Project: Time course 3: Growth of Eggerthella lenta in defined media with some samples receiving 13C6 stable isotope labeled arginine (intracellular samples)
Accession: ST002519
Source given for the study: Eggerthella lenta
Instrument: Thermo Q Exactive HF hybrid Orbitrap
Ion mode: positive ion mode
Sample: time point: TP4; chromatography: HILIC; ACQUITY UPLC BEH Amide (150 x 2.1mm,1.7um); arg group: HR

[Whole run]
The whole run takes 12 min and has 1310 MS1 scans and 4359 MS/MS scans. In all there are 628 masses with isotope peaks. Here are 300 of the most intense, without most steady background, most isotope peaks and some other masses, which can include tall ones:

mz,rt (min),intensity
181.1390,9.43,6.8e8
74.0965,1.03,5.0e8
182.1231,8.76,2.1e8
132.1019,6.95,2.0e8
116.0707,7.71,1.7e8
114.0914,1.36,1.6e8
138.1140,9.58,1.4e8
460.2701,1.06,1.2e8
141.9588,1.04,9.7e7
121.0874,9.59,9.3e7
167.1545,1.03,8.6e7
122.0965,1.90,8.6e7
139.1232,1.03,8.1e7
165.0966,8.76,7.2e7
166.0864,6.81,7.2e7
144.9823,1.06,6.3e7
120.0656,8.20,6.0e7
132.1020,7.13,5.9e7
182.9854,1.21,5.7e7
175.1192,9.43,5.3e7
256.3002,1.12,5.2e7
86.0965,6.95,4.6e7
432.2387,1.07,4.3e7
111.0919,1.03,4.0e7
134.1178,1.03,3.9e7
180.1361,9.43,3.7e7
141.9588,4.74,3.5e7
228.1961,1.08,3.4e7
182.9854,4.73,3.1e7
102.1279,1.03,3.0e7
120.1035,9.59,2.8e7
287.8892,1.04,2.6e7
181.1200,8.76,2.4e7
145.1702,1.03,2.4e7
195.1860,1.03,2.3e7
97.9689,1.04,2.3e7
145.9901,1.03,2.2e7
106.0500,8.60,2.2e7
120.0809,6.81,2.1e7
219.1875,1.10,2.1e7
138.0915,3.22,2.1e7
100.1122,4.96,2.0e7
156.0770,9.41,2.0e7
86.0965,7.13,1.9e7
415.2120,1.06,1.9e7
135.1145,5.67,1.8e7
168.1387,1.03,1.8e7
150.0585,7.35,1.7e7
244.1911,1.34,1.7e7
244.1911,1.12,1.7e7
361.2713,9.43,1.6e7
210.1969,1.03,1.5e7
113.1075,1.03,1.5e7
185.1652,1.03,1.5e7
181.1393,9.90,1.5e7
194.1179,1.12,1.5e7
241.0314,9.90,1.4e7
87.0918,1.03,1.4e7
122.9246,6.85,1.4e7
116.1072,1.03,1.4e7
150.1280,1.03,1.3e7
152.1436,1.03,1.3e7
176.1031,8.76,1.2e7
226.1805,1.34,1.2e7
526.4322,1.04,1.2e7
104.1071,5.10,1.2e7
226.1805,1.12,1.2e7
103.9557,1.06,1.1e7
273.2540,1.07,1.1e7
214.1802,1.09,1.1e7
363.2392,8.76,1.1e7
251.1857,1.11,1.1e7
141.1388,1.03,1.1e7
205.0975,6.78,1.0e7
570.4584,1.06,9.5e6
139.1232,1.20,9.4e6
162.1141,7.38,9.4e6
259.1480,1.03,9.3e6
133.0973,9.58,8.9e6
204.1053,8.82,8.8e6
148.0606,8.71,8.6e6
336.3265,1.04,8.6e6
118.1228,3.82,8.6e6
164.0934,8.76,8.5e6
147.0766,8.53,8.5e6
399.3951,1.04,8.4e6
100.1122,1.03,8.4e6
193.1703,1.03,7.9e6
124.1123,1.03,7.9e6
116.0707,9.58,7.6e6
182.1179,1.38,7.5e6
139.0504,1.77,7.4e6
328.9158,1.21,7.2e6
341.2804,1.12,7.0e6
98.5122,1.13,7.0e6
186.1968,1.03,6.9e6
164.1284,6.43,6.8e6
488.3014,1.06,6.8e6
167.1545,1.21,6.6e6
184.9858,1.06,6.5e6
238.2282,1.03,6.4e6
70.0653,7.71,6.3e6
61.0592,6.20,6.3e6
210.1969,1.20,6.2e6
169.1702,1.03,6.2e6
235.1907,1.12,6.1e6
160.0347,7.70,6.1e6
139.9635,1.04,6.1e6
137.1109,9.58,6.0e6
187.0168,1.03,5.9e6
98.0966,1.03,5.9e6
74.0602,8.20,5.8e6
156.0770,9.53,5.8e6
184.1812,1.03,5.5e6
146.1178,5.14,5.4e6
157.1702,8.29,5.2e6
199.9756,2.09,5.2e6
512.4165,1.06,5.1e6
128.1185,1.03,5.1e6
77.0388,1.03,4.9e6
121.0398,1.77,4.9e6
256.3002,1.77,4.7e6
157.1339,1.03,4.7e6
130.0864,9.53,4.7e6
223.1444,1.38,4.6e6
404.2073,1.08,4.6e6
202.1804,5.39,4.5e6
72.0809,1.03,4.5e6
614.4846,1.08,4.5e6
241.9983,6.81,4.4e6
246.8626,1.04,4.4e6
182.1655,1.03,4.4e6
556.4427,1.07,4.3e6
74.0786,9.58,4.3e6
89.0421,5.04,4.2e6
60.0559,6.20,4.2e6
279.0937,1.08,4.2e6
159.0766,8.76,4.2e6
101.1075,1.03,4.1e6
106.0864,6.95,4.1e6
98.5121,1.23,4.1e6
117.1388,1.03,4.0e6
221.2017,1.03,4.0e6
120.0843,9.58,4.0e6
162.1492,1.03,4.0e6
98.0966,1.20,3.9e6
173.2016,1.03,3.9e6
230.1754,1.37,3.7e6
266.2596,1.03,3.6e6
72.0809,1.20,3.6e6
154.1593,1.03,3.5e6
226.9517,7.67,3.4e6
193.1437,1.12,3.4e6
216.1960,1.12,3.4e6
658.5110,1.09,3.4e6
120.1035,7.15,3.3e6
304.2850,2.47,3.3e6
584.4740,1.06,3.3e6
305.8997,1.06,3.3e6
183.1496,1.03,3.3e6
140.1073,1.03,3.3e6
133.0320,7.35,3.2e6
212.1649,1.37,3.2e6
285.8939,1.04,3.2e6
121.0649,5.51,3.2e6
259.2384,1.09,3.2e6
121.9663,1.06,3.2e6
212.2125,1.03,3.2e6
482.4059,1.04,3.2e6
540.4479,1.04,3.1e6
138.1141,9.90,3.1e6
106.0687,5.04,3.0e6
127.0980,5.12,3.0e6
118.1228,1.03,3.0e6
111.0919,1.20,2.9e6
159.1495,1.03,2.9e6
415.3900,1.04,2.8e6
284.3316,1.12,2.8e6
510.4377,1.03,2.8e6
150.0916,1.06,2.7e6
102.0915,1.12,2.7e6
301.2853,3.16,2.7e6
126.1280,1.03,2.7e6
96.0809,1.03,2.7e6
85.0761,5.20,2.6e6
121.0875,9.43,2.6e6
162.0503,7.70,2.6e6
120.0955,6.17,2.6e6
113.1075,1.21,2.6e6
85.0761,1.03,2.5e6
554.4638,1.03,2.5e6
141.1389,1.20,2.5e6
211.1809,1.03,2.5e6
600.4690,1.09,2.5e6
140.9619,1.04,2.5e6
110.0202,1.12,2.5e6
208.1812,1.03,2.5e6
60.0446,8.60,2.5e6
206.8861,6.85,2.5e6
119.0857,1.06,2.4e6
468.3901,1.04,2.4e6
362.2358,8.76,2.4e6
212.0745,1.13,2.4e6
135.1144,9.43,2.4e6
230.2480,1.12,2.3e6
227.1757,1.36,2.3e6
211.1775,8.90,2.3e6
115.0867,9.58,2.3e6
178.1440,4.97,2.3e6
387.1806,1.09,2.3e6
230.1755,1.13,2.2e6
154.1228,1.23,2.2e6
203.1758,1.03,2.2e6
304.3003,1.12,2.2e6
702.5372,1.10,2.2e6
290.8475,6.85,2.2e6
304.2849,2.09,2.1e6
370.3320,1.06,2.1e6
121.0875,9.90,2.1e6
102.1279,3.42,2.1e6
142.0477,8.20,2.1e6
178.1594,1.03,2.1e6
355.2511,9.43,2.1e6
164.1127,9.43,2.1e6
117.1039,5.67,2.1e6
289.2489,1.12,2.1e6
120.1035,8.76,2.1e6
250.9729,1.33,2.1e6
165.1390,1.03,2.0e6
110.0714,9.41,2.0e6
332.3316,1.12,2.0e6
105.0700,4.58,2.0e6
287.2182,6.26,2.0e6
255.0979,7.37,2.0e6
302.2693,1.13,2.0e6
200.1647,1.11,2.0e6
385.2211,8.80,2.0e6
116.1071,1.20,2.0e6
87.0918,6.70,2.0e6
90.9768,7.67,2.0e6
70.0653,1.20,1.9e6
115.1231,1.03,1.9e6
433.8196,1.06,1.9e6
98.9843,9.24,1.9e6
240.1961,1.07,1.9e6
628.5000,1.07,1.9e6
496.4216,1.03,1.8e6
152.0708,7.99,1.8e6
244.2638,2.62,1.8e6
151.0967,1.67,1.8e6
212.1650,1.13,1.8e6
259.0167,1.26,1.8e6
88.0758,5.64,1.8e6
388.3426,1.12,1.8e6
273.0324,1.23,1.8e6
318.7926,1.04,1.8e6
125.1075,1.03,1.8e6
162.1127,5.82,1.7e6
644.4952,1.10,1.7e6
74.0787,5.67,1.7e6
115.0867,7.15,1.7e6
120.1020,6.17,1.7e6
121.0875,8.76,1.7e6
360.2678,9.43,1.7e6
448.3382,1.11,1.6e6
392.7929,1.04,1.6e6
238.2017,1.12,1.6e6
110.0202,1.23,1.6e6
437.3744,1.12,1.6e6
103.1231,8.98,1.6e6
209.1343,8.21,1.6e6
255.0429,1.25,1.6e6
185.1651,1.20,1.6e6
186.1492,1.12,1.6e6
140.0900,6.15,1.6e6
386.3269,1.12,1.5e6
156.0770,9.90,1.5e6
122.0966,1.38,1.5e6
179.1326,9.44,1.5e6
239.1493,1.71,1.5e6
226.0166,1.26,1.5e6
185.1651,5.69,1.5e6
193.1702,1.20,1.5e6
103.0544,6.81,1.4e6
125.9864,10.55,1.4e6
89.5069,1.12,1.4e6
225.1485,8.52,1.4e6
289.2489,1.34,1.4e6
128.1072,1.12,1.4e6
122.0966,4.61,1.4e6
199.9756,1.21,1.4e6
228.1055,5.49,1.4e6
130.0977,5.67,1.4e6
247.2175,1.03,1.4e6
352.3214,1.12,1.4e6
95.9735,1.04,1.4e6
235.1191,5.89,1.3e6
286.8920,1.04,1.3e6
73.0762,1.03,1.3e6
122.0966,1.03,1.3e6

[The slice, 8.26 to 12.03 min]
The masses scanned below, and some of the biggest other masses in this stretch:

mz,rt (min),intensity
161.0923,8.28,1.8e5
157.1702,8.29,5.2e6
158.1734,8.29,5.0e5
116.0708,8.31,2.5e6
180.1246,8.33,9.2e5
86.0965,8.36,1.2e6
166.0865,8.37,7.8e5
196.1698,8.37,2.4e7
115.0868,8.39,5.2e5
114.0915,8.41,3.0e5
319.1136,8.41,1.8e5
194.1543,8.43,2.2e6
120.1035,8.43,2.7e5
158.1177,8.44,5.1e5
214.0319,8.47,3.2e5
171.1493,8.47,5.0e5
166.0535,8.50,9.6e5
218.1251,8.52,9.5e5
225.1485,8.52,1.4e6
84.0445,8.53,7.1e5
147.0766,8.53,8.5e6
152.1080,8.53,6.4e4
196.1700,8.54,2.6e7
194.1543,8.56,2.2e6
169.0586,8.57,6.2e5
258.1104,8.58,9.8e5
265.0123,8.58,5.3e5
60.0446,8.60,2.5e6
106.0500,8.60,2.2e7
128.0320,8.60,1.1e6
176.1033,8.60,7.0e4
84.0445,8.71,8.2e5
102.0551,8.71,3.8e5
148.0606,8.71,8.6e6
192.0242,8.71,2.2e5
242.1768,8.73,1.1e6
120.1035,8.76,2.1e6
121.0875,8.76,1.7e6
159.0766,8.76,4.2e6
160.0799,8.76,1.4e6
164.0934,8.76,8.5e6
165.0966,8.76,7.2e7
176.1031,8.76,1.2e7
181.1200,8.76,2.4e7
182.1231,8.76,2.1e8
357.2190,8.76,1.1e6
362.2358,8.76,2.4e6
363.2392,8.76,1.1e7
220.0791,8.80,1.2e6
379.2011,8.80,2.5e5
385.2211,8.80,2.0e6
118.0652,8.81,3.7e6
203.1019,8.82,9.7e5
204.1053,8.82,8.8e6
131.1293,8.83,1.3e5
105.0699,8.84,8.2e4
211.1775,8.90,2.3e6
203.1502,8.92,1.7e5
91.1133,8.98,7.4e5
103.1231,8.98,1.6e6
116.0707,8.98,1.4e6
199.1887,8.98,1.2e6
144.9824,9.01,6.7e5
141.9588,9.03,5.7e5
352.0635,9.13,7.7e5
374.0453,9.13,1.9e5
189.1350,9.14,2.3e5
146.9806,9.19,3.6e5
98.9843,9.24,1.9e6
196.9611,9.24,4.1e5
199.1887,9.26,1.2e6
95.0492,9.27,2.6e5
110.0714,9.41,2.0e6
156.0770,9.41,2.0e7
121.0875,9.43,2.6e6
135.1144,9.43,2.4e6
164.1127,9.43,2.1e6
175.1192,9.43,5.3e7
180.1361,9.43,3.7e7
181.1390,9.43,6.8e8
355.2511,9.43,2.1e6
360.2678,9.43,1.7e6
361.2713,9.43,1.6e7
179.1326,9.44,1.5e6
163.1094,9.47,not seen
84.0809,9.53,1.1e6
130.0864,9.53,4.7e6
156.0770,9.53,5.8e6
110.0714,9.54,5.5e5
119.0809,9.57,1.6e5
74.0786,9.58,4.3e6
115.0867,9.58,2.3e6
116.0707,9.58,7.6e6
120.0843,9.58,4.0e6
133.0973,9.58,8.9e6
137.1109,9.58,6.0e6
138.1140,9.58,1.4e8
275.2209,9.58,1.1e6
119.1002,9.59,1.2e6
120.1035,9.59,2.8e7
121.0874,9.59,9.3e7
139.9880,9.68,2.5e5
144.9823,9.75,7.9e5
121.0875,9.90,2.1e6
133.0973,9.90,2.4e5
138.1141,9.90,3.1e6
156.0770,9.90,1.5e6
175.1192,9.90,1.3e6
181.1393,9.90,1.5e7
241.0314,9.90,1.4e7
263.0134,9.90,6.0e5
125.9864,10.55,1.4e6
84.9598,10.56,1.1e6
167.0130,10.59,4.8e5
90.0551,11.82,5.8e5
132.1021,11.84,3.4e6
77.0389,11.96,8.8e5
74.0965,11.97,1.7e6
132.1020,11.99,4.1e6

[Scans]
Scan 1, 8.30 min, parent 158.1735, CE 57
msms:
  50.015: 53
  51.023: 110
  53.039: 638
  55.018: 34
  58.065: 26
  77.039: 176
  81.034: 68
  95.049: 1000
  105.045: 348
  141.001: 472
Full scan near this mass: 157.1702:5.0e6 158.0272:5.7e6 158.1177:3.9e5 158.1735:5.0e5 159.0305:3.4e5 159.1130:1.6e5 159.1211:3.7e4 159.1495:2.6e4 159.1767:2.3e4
Ion formula probably C9H21N2+. What was isolated is the M+1 isotope of that ion. The spectrum may be mixed.

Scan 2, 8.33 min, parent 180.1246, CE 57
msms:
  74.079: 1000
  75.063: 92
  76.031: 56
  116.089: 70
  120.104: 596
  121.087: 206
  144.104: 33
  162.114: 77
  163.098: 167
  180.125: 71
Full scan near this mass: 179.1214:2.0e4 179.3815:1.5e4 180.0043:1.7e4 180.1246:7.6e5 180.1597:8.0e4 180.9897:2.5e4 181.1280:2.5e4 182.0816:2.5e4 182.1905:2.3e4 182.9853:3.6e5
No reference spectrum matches. No confident formula. Mass differences fit NH3 to 163.098, C2H4O2 to 120.104. Fragments with one fitting formula: 163.098 C8H11N4+.

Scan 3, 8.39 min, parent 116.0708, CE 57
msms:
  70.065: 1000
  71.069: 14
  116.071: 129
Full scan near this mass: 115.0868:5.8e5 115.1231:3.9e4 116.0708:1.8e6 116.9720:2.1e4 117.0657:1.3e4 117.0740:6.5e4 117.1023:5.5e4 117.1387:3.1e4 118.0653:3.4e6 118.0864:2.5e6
C5H9NO2, seen as [M+H]+; assigned to Proline, O=C(O)C1CCCN1. Estimated probability 0.92. Likely class: Carboxylic acids and derivatives.
Ranked candidates for C5H9NO2 [M+H]+:
Proline, O=C(O)C1CCCN1 92%
none of these 8%

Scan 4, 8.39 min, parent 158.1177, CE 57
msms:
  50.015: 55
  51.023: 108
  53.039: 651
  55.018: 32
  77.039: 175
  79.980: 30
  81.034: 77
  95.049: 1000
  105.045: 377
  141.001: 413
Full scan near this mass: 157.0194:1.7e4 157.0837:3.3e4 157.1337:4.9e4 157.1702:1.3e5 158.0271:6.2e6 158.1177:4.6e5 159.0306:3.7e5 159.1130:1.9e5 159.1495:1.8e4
The ion is C8H16NO2+. Estimated probability 0.98.

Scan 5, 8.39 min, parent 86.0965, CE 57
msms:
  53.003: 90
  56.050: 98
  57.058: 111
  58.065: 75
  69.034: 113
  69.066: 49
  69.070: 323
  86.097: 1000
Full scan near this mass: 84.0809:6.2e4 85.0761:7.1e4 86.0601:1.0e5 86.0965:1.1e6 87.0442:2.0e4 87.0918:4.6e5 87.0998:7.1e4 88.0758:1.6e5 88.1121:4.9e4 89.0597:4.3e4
The ion is C5H12N+. Estimated probability 0.99.

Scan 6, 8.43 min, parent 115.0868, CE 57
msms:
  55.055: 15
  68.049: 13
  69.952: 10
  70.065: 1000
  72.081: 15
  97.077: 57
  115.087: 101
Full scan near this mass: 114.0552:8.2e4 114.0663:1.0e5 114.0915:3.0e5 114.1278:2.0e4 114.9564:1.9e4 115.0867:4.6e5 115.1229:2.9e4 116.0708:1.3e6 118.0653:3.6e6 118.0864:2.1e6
Assigned product ions: 97.077 C5H9N2+, 70.065 C4H8N+. The ion is C5H11N2O+. Estimated probability 1.00. Likely class: Carboxylic acids and derivatives.
Ranked candidates:
3-aminopiperidin-2-one, NC1CCCNC1=O as [M+H]+ 34%
Ornithine, NCCCC(N)C(=O)O as [M+H-H2O]+ 28%
prolinamide, NC(=O)C1CCCN1 as [M+H]+ 7%
none of these 31%

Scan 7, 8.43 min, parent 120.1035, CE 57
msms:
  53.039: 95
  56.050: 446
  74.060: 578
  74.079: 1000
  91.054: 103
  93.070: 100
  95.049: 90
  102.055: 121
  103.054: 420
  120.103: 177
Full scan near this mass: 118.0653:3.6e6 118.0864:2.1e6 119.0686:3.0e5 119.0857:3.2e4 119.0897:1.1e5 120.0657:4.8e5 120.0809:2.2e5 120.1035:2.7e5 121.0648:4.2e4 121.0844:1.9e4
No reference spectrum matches. No confident formula. Fragments with one fitting formula: 74.060 C3H8NO+. The spectrum may be mixed.

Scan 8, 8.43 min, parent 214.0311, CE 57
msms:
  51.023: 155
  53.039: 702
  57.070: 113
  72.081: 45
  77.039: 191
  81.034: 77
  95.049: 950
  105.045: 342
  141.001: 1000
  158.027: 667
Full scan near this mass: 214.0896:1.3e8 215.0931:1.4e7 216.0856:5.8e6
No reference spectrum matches. No confident formula. The spectrum may be mixed.

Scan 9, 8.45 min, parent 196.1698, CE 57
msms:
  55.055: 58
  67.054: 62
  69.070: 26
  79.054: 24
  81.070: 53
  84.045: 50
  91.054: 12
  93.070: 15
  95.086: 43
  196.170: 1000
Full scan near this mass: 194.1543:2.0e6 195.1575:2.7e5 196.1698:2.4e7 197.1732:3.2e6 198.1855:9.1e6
C12H22NO+; most likely C12H21NO as [M+H]+. No structure assigned. Estimated probability 0.75.
Ranked candidates for C12H21NO [M+H]+:
5-[(E)-oct-1-enyl]pyrrolidin-2-one, CCCCCCC=CC1CCC(=O)N1 16%
none of these 84%

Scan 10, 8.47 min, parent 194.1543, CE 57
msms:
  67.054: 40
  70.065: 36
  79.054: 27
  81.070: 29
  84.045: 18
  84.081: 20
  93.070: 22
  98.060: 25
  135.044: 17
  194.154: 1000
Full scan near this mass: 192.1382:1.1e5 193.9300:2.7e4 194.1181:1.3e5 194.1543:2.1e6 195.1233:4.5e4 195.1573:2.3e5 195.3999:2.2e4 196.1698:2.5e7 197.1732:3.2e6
Peaks explained: 98.060 C5H8NO+, 93.070 C7H9+, 81.070 C6H9+, 79.054 C6H7+, 70.065 C4H8N+, 67.054 C5H7+. C12H20NO+; most likely C12H19NO as [M+H]+. No structure assigned. Estimated probability 0.85.
Ranked candidates for C12H19NO [M+H]+:
1-azatricyclo[7.3.1.05,13]tridecan-2-one, O=C1CCC2CCCC3CCCN1C32 15%
4-methyl-9-azatricyclo[7.3.0.03,5]dodecan-8-one, CC1C2CCC(=O)N3CCCC3CC12 6%
C=CCC1CCCC(=O)N2CCCC12 5%
none of these 74%

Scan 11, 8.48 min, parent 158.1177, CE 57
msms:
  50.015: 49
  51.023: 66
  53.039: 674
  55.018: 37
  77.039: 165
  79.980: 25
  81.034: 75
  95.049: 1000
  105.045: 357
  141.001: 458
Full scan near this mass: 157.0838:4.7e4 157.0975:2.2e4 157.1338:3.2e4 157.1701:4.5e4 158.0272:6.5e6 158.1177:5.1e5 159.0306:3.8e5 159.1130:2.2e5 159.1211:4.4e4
Peaks explained: 95.049 C6H7O+, 81.034 C5H5O+, 77.039 C6H5+, 53.039 C4H5+. The ion is C8H16NO2+. Estimated probability 0.98.

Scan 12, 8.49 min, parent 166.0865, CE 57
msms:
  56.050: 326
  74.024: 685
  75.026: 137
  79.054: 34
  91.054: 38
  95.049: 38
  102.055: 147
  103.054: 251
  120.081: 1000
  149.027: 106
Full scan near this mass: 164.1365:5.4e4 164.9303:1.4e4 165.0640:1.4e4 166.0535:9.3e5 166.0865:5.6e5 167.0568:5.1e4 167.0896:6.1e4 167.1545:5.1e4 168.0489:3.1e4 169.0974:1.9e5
Assigned ions: 120.081 C8H10N+, 74.024 C2H4NO2+, 56.050 C3H6N+. Likely Phenylalanine, NC(Cc1ccccc1)C(=O)O (C9H11NO2, [M+H]+). Estimated probability 0.85. Likely class: Carboxylic acids and derivatives. The spectrum may be mixed.
Ranked candidates for C9H11NO2 [M+H]+:
Phenylalanine, NC(Cc1ccccc1)C(=O)O 85%
none of these 15%

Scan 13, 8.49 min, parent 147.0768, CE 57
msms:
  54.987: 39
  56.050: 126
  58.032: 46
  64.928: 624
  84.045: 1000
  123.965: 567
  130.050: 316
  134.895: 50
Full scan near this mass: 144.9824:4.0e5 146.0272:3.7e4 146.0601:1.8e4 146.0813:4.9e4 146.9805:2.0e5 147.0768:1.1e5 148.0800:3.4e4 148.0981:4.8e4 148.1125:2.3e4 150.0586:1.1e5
C5H7NO3, seen as [M+NH4]+. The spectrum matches Pyroglutamic acid, O=C1CCC(C(=O)O)N1 (MSI level 2). Class: Organic acids and derivatives / Carboxylic acids and derivatives.

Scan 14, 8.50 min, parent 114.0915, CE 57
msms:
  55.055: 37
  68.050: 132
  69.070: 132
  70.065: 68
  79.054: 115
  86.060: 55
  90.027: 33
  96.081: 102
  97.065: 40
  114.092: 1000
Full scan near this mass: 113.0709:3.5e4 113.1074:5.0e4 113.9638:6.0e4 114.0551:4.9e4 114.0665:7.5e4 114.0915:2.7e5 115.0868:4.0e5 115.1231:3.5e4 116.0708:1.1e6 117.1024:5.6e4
The ion is C6H12NO+. Estimated probability 1.00.

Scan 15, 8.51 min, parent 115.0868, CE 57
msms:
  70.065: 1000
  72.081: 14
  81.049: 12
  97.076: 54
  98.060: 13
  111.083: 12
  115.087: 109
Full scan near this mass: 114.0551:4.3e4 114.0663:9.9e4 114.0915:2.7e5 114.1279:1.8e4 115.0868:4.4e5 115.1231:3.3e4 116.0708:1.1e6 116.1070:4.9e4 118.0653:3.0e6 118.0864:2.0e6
The ion is C5H11N2O+. Estimated probability 1.00. Likely class: Carboxylic acids and derivatives.
Ranked candidates:
3-aminopiperidin-2-one, NC1CCCNC1=O as [M+H]+ 34%
Ornithine, NCCCC(N)C(=O)O as [M+H-H2O]+ 28%
prolinamide, NC(=O)C1CCCN1 as [M+H]+ 7%
none of these 31%

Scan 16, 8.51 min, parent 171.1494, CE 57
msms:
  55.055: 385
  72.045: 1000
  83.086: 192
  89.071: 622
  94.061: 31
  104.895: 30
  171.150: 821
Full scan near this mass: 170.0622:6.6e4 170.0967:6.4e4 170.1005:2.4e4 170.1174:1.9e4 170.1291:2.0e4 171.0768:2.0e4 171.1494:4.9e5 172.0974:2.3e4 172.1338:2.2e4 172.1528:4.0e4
Fragments: 89.071 C3H9N2O+, 83.086 C6H11+, 72.045 C3H6NO+, 55.055 C4H7+. C9H19N2O+; most likely C9H18N2O as [M+H]+. No structure assigned. Estimated probability 0.89.
Ranked candidates for C9H18N2O [M+H]+:
3-Cyclohexyl-1,1-dimethylurea, CN(C)C(=O)NC1CCCCC1 28%
none of these 72%

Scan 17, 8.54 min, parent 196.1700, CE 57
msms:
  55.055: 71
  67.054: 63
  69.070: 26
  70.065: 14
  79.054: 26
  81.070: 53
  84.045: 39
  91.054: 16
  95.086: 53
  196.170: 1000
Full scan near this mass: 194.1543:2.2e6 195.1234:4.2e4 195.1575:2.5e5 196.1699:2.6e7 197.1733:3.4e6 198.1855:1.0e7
C12H22NO+; most likely C12H21NO as [M+H]+. No structure assigned. Estimated probability 0.75.
Ranked candidates for C12H21NO [M+H]+:
5-[(E)-oct-1-enyl]pyrrolidin-2-one, CCCCCCC=CC1CCC(=O)N1 16%
none of these 84%

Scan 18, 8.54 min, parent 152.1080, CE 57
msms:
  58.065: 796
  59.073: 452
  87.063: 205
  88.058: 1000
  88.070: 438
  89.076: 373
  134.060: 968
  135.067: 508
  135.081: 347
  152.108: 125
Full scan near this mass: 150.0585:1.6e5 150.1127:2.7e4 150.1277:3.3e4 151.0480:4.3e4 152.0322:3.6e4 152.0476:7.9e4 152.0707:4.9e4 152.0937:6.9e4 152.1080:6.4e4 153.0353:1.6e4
Fragments: 135.081 C9H11O+, 58.065 C3H8N+. C9H14NO+; most likely C9H13NO as [M+H]+. No structure assigned. The spectrum may be mixed.

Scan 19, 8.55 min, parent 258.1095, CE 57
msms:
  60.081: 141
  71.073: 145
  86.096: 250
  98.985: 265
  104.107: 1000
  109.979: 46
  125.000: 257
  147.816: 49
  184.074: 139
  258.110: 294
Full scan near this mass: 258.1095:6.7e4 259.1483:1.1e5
Fragment formulas: 104.107 C5H14NO+, 98.985 H4O4P+. Neutral formula C8H20NO6P ([M+H]+); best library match Glycero-3-phosphocholine, SMILES C[N+](C)(C)CCOP(=O)([O-])OCC(O)CO.

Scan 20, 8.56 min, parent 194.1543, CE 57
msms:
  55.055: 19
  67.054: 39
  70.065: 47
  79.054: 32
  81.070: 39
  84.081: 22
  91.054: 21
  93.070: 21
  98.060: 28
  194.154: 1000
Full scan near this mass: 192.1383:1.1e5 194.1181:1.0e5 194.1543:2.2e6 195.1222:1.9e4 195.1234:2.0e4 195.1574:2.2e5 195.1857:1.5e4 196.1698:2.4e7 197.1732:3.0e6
C12H20NO+; most likely C12H19NO as [M+H]+. No structure assigned. Estimated probability 0.86.
Ranked candidates for C12H19NO [M+H]+:
1-azatricyclo[7.3.1.05,13]tridecan-2-one, O=C1CCC2CCCC3CCCN1C32 15%
4-methyl-9-azatricyclo[7.3.0.03,5]dodecan-8-one, CC1C2CCC(=O)N3CCCC3CC12 6%
C=CCC1CCCC(=O)N2CCCC12 5%
none of these 74%

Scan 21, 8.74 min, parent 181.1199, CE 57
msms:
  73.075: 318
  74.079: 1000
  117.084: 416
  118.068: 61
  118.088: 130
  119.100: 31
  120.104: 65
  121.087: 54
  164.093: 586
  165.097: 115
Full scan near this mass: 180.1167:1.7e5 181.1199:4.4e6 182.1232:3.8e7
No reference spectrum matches. No confident formula. Mass differences fit NH3 to 164.093. Fragments with one fitting formula: 164.093 C7H10N5+.

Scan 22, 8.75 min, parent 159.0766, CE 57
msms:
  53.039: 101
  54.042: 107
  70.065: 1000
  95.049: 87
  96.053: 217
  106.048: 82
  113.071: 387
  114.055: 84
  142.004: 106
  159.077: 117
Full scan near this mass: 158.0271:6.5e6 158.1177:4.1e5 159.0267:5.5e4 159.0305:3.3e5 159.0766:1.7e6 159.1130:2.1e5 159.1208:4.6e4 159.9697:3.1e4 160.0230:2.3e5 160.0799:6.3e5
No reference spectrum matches. No confident formula. Mass differences fit CH2O2 to 113.071. Fragments with one fitting formula: 114.055 C5H8NO2+, 113.071 C5H9N2O+, 95.049 C6H7O+, 70.065 C4H8N+, 53.039 C4H5+. Possible markers: 70.065 (proline immonium).

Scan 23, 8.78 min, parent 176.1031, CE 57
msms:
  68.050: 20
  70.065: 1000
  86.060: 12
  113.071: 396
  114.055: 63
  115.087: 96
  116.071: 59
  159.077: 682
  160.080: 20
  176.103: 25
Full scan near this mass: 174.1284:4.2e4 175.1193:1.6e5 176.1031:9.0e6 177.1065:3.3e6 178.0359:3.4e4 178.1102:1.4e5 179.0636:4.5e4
Level 2: Citrulline | C6H13N3O3 | [M+H]+ | NC(=O)NCCCC(N)C(=O)O

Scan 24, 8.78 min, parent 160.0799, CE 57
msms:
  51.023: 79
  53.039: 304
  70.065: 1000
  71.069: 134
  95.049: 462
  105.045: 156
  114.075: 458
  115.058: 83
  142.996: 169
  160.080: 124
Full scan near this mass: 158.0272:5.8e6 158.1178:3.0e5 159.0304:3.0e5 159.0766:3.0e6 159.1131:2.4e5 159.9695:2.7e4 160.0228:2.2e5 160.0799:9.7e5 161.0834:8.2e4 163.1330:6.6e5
C6H11N2O3+; most likely C6H10N2O3 as [M+H]+. No structure assigned. What was isolated is the M+1 isotope of that ion. Estimated probability 0.82.

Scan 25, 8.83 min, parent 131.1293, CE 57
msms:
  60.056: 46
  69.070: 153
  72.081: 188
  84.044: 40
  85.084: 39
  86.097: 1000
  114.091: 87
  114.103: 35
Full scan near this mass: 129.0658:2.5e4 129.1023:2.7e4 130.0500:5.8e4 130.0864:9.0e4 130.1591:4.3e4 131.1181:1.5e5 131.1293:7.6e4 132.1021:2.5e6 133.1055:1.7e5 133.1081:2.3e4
C5H15N4+; most likely C5H14N4 as [M+H]+. No structure assigned. The spectrum may be mixed.

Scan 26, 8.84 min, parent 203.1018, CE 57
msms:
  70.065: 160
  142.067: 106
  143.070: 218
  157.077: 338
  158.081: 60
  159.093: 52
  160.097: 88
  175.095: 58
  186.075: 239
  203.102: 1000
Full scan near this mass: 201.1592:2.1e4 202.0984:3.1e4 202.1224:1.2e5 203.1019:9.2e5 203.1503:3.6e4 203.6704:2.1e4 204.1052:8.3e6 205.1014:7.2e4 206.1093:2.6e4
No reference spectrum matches. No confident formula. Mass differences fit NH3 to 186.075, HNCO to 160.097. Fragments with one fitting formula: 70.065 C4H8N+. Possible markers: 70.065 (proline immonium).

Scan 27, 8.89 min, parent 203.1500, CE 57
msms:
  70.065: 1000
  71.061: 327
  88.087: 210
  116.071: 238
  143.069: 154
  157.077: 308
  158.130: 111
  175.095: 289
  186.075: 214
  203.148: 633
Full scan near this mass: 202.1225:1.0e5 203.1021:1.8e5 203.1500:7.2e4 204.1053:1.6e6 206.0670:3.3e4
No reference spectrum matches. No confident formula. Fragments with one fitting formula: 116.071 C5H10NO2+, 88.087 C3H10N3+, 71.061 C3H7N2+, 70.065 C4H8N+. Possible markers: 70.065 (proline immonium). The spectrum may be mixed.

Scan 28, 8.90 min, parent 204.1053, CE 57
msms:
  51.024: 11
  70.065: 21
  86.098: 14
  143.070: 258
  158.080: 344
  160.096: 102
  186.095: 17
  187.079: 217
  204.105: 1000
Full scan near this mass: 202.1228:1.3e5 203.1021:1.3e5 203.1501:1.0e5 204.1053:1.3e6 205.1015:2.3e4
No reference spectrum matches. No confident formula. Mass differences fit NH3 to 187.079. Fragments with one fitting formula: 70.065 C4H8N+.

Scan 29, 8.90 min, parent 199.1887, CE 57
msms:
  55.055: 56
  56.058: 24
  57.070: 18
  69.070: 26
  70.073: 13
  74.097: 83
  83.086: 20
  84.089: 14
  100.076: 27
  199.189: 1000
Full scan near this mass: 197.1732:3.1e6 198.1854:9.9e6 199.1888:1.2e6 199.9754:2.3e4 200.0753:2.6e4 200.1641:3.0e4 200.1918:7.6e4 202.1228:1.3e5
Likely Azacyclotridecan-2-one, O=C1CCCCCCCCCCCN1 (C12H23NO, [M+H]+). What was isolated is the M+1 isotope of that ion. Estimated probability 0.72.

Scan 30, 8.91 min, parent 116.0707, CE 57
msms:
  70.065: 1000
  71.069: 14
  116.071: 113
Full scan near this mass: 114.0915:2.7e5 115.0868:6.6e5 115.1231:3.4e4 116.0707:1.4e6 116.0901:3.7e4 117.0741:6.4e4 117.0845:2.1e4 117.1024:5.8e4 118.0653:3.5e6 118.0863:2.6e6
Likely Proline, O=C(O)C1CCCN1 or a close isomer (C5H9NO2, [M+H]+). Estimated probability 0.85. Likely class: Carboxylic acids and derivatives.
Ranked candidates for C5H9NO2 [M+H]+:
Proline, O=C(O)C1CCCN1 46%
none of these 54%

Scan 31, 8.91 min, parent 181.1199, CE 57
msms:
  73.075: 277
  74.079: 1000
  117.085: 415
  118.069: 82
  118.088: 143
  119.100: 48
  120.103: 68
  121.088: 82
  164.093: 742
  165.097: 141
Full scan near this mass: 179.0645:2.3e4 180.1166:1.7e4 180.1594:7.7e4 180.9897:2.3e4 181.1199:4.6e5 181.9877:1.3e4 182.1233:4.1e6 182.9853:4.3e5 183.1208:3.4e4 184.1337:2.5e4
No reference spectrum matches. No confident formula. Mass differences fit NH3 to 164.093. Fragments with one fitting formula: 164.093 C7H10N5+.

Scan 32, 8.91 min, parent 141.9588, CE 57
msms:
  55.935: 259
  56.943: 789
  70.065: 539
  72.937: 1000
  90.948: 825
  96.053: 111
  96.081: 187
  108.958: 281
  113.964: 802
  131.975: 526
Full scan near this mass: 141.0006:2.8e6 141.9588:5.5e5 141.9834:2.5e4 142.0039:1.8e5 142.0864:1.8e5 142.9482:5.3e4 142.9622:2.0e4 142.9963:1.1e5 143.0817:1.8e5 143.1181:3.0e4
Likely inorganic or metal-containing ion. Estimated probability 0.80.

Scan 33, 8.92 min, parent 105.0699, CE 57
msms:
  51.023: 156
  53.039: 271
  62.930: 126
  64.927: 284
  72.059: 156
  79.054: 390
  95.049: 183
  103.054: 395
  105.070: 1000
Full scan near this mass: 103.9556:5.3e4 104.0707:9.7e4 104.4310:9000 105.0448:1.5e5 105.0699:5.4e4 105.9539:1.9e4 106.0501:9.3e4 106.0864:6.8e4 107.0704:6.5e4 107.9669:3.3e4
The ion is C8H9+. The spectrum may be mixed.

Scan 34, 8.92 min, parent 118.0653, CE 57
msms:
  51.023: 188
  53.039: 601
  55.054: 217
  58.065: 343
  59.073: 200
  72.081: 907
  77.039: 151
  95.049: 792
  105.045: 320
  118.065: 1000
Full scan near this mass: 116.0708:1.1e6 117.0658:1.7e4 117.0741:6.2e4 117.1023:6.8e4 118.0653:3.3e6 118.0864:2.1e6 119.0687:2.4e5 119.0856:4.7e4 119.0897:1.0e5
The ion is C8H8N+.

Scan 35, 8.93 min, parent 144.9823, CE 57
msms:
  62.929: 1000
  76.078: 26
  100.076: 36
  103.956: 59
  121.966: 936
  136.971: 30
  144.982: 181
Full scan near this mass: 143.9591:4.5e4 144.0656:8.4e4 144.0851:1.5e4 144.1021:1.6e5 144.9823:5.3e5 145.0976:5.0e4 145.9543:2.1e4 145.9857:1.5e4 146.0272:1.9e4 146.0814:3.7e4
Likely inorganic or metal-containing ion. Estimated probability 0.80.

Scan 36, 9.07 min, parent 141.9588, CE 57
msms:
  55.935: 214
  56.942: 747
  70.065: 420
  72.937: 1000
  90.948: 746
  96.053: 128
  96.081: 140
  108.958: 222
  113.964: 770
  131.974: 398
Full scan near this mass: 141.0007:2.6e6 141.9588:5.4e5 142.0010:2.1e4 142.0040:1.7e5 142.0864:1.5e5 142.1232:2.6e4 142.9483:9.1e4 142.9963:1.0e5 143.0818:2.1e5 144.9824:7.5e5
Likely inorganic or metal-containing ion. Estimated probability 0.80.

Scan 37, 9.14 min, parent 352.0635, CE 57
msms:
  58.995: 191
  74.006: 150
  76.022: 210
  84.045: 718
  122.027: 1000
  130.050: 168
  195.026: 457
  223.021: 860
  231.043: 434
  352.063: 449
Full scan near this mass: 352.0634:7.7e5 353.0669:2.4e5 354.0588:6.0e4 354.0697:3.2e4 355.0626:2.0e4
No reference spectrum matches. No confident formula. Mass differences fit C5H7NO3 to 223.021. Fragments with one fitting formula: 130.050 C5H8NO3+, 84.045 C4H6NO+. Possible markers: 84.045 (glutamate or glutamine fragment).

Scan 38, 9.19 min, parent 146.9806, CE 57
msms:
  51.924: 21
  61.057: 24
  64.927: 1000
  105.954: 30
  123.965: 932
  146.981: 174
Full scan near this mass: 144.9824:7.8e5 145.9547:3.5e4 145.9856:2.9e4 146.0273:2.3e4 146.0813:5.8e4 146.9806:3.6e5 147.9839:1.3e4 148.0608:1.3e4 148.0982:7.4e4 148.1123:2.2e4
Likely inorganic or metal-containing ion. Estimated probability 0.80.

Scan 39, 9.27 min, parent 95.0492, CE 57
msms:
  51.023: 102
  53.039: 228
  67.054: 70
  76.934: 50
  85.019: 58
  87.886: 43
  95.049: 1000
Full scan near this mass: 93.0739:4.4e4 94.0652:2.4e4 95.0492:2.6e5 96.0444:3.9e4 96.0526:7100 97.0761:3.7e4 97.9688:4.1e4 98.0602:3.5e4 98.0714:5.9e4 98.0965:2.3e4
Tentatively Phenol, Oc1ccccc1 (C6H6O, [M+H]+). Estimated probability 0.59.
Ranked candidates for C6H6O [M+H]+:
Phenol, Oc1ccccc1 59%
bicyclo[2.2.0]hex-5-en-2-one, O=C1CC2C=CC12 6%
none of these 35%

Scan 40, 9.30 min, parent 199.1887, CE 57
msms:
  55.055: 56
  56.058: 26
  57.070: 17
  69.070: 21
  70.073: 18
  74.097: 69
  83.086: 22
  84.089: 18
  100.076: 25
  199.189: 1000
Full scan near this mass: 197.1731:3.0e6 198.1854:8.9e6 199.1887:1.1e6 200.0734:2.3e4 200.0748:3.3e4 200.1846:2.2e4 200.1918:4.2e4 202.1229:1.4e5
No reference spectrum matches. No confident formula. Fragments with one fitting formula: 74.097 C4H12N+.

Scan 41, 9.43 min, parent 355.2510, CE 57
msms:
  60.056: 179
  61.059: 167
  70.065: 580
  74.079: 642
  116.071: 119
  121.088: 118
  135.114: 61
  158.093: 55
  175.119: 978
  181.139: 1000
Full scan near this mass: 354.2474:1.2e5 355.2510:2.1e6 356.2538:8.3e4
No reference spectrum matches. No confident formula. Fragments with one fitting formula: 116.071 C5H10NO2+, 70.065 C4H8N+. Possible markers: 70.065 (proline immonium).

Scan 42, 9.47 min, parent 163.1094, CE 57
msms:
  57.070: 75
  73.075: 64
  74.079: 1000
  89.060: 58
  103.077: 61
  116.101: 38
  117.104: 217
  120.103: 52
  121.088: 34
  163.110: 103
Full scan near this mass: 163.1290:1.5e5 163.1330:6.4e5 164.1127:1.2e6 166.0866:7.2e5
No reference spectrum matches. No confident formula. Mass differences fit CH2O2 to 117.104. Fragments with one fitting formula: 89.060 C4H9O2+, 57.070 C4H9+.

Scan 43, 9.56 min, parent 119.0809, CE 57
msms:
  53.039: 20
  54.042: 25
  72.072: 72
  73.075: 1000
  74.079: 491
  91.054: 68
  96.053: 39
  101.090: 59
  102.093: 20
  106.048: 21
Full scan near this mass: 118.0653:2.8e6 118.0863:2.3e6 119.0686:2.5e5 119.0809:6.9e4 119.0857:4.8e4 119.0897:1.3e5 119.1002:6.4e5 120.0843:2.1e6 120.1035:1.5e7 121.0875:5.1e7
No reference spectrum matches. No confident formula. Mass differences fit CH2O2 to 73.075. The spectrum may be mixed.

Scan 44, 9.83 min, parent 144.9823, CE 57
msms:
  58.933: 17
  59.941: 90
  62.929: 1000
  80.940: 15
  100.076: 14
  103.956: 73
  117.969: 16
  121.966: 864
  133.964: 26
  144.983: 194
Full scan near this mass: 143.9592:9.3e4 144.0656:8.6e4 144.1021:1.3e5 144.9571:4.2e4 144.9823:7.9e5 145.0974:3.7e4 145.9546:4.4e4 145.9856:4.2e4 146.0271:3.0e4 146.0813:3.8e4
Likely inorganic or metal-containing ion. Estimated probability 0.80.

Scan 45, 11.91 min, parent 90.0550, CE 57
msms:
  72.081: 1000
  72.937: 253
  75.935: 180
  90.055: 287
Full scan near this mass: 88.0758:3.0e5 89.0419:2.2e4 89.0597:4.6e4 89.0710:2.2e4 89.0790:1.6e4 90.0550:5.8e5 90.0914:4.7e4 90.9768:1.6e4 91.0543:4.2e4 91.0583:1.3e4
Ion formula probably C3H8NO2+. Much of the strong signal is not assigned to this ion.

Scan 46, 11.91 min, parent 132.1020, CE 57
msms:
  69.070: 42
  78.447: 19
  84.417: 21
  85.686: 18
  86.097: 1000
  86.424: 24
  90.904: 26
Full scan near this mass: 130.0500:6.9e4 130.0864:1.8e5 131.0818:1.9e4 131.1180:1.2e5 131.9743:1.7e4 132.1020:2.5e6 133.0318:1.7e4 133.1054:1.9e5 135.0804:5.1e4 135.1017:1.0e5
Assigned ions: 86.097 C5H12N+, 69.070 C5H9+. C6H14NO2+; most likely C6H13NO2 as [M+H]+. No structure assigned. Estimated probability 0.77.
Ranked candidates for C6H13NO2 [M+H]+:
Leucine, CC(C)CC(N)C(=O)O 32%
Isoleucine, CCC(C)C(N)C(=O)O 10%
Norleucine, CCCCC(N)C(=O)O 3%
none of these 55%

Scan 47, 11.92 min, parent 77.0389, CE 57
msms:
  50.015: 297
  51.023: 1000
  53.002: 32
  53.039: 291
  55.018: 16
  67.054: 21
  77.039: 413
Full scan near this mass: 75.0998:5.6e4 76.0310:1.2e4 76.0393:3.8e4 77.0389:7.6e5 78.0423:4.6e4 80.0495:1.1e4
The ion is C6H5+. May be an in-source fragment. Estimated probability 0.91.

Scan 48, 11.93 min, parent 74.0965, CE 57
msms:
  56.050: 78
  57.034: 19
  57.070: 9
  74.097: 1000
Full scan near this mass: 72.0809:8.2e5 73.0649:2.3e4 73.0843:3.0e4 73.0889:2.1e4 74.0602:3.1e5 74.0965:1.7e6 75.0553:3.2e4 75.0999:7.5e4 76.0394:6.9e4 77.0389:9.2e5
Ion formula probably C4H12N+.

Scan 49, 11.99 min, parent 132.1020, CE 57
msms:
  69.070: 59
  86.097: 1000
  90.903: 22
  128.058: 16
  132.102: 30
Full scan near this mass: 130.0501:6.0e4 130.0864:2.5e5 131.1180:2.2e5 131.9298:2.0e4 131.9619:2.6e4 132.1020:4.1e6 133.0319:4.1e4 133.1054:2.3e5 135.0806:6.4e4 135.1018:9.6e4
Assigned ions: 86.097 C5H12N+, 69.070 C5H9+. C6H14NO2+; most likely C6H13NO2 as [M+H]+. No structure assigned. Estimated probability 0.89. Likely class: Carboxylic acids and derivatives.

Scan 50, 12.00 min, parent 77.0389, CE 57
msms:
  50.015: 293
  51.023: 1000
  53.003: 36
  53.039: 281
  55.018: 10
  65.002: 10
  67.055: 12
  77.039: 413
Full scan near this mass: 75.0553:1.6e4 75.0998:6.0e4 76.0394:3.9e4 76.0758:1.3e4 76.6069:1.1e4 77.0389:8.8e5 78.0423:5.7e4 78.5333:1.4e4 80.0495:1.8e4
Ion formula probably C6H5+. May be an in-source fragment. Estimated probability 0.67.

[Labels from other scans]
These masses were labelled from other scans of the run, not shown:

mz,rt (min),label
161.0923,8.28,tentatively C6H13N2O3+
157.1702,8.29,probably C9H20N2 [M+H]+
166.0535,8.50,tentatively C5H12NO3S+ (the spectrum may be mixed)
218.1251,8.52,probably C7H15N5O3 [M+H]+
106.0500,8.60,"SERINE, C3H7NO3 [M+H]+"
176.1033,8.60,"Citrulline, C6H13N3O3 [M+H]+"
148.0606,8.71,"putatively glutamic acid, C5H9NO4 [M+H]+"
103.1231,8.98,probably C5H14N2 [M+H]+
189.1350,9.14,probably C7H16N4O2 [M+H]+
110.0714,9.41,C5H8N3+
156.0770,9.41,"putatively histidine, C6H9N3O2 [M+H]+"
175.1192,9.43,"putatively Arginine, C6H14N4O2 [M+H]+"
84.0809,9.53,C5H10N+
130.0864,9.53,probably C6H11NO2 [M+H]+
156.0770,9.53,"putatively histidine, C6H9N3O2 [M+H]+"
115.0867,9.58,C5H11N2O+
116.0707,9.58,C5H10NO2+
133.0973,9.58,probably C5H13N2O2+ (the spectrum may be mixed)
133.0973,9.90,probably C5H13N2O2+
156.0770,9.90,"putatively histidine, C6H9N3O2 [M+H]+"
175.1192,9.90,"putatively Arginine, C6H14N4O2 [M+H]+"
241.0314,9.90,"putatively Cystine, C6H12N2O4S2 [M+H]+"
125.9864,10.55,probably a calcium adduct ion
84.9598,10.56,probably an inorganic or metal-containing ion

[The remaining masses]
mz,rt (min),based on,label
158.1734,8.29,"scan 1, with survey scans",probably an isotope peak of 157.1702
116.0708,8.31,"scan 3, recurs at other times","Proline, C5H9NO2 [M+H]+ (perhaps background, or a peak's tail)"
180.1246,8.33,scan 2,no label
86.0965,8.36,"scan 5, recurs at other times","C5H12N+ (perhaps background, or a peak's tail)"
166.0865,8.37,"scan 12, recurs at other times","likely Phenylalanine, C9H11NO2 [M+H]+ (the spectrum may be mixed) (perhaps background, or a peak's tail)"
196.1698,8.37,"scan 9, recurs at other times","probably C12H21NO [M+H]+ (perhaps background, or a peak's tail)"
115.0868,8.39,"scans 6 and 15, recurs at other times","C5H11N2O+ (perhaps background, or a peak's tail)"
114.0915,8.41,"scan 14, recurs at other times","C6H12NO+ (perhaps background, or a peak's tail)"
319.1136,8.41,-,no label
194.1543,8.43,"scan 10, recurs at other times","probably C12H19NO [M+H]+ (perhaps background, or a peak's tail)"
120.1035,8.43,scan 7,no label
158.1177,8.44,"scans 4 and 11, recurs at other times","C8H16NO2+ (perhaps background, or a peak's tail)"
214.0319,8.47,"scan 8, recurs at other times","no label (perhaps background, or a peak's tail)"
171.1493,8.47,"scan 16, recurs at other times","probably C9H18N2O [M+H]+ (perhaps background, or a peak's tail)"
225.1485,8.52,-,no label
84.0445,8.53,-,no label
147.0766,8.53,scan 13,"putatively Pyroglutamic acid, C5H7NO3 [M+NH4]+"
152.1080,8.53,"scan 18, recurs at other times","probably C9H13NO [M+H]+ (the spectrum may be mixed) (perhaps background, or a peak's tail)"
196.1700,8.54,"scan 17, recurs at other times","probably C12H21NO [M+H]+ (perhaps background, or a peak's tail)"
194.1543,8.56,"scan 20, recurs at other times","probably C12H19NO [M+H]+ (perhaps background, or a peak's tail)"
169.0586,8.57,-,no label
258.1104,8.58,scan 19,"putatively Glycero-3-phosphocholine, C8H20NO6P [M+H]+"
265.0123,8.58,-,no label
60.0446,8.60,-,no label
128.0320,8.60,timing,probably [M+Na]+ of the molecule that gives 106.0500 (SERINE)
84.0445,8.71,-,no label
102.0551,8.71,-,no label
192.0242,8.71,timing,probably [M+2Na-H]+ of the molecule that gives 148.0606 (putatively glutamic acid)
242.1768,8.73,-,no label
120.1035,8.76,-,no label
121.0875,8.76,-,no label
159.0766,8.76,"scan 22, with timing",probably [M+H-NH3]+ of the molecule that gives 176.1031 (putatively Citrulline)
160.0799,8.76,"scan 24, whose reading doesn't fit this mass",no label
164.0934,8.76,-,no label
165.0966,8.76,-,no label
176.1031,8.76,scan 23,"putatively Citrulline, C6H13N3O3 [M+H]+"
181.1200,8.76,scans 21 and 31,no label
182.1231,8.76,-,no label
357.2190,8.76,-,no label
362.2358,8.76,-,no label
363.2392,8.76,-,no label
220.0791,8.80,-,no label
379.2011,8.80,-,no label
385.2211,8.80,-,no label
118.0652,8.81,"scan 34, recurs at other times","probably C8H8N+ (perhaps background, or a peak's tail)"
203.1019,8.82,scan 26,no label
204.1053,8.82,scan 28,no label
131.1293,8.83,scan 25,probably C5H14N4 [M+H]+ (the spectrum may be mixed)
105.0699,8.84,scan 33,probably C8H9+ (the spectrum may be mixed)
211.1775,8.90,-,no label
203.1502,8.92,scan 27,no label
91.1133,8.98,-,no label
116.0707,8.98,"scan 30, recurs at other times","likely Proline or an isomer, C5H9NO2 [M+H]+ (perhaps background, or a peak's tail)"
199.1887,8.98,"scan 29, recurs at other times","perhaps an isotope peak of C12H24NO+ (perhaps background, or a peak's tail)"
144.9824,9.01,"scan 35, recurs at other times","probably an inorganic or metal-containing ion (perhaps background, or a peak's tail)"
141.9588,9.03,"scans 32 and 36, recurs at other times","probably an inorganic or metal-containing ion (perhaps background, or a peak's tail)"
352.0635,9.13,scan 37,no label
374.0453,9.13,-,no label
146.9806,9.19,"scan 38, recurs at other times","probably an inorganic or metal-containing ion (perhaps background, or a peak's tail)"
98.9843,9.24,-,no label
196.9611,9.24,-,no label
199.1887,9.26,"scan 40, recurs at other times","no label (perhaps background, or a peak's tail)"
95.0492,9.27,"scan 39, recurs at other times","tentatively Phenol, C6H6O [M+H]+ (perhaps background, or a peak's tail)"
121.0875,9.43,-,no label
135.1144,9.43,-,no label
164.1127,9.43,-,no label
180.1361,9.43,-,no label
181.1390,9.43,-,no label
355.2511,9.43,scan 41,no label
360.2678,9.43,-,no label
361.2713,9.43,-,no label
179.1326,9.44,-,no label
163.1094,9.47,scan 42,no label
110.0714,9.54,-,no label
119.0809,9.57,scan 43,no label
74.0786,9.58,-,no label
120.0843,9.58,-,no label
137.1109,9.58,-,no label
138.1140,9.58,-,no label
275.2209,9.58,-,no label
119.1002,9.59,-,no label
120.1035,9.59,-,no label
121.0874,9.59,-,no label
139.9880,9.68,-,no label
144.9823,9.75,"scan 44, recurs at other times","probably an inorganic or metal-containing ion (perhaps background, or a peak's tail)"
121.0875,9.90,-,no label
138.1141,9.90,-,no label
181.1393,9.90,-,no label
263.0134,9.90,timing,probably [M+Na]+ of the molecule that gives 241.0314 (putatively Cystine)
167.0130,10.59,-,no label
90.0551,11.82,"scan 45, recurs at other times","tentatively C3H8NO2+ (the spectrum may be mixed) (perhaps background, or a peak's tail)"
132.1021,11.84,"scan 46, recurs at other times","probably C6H13NO2 [M+H]+ (perhaps background, or a peak's tail)"
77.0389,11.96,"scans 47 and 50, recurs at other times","C6H5+ (perhaps background, or a peak's tail)"
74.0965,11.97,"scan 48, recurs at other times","tentatively C4H12N+ (perhaps background, or a peak's tail)"
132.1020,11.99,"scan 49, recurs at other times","probably C6H13NO2 [M+H]+ (perhaps background, or a peak's tail)"

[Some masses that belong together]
- At 8.60 min, 2 masses probably come from one molecule, SERINE (C3H7NO3): 106.0500 [M+H]+ and 128.0320 [M+Na]+.
- At 8.71 min, 2 masses probably come from one molecule, putatively glutamic acid (C5H9NO4): 148.0606 [M+H]+ and 192.0242 [M+2Na-H]+.
- At 8.76 min, 2 masses probably come from one molecule, putatively Citrulline (C6H13N3O3): 176.1031 [M+H]+ and 159.0766 [M+H-NH3]+.
- At 9.90 min, 2 masses probably come from one molecule, putatively Cystine (C6H12N2O4S2): 241.0314 [M+H]+ and 263.0134 [M+Na]+.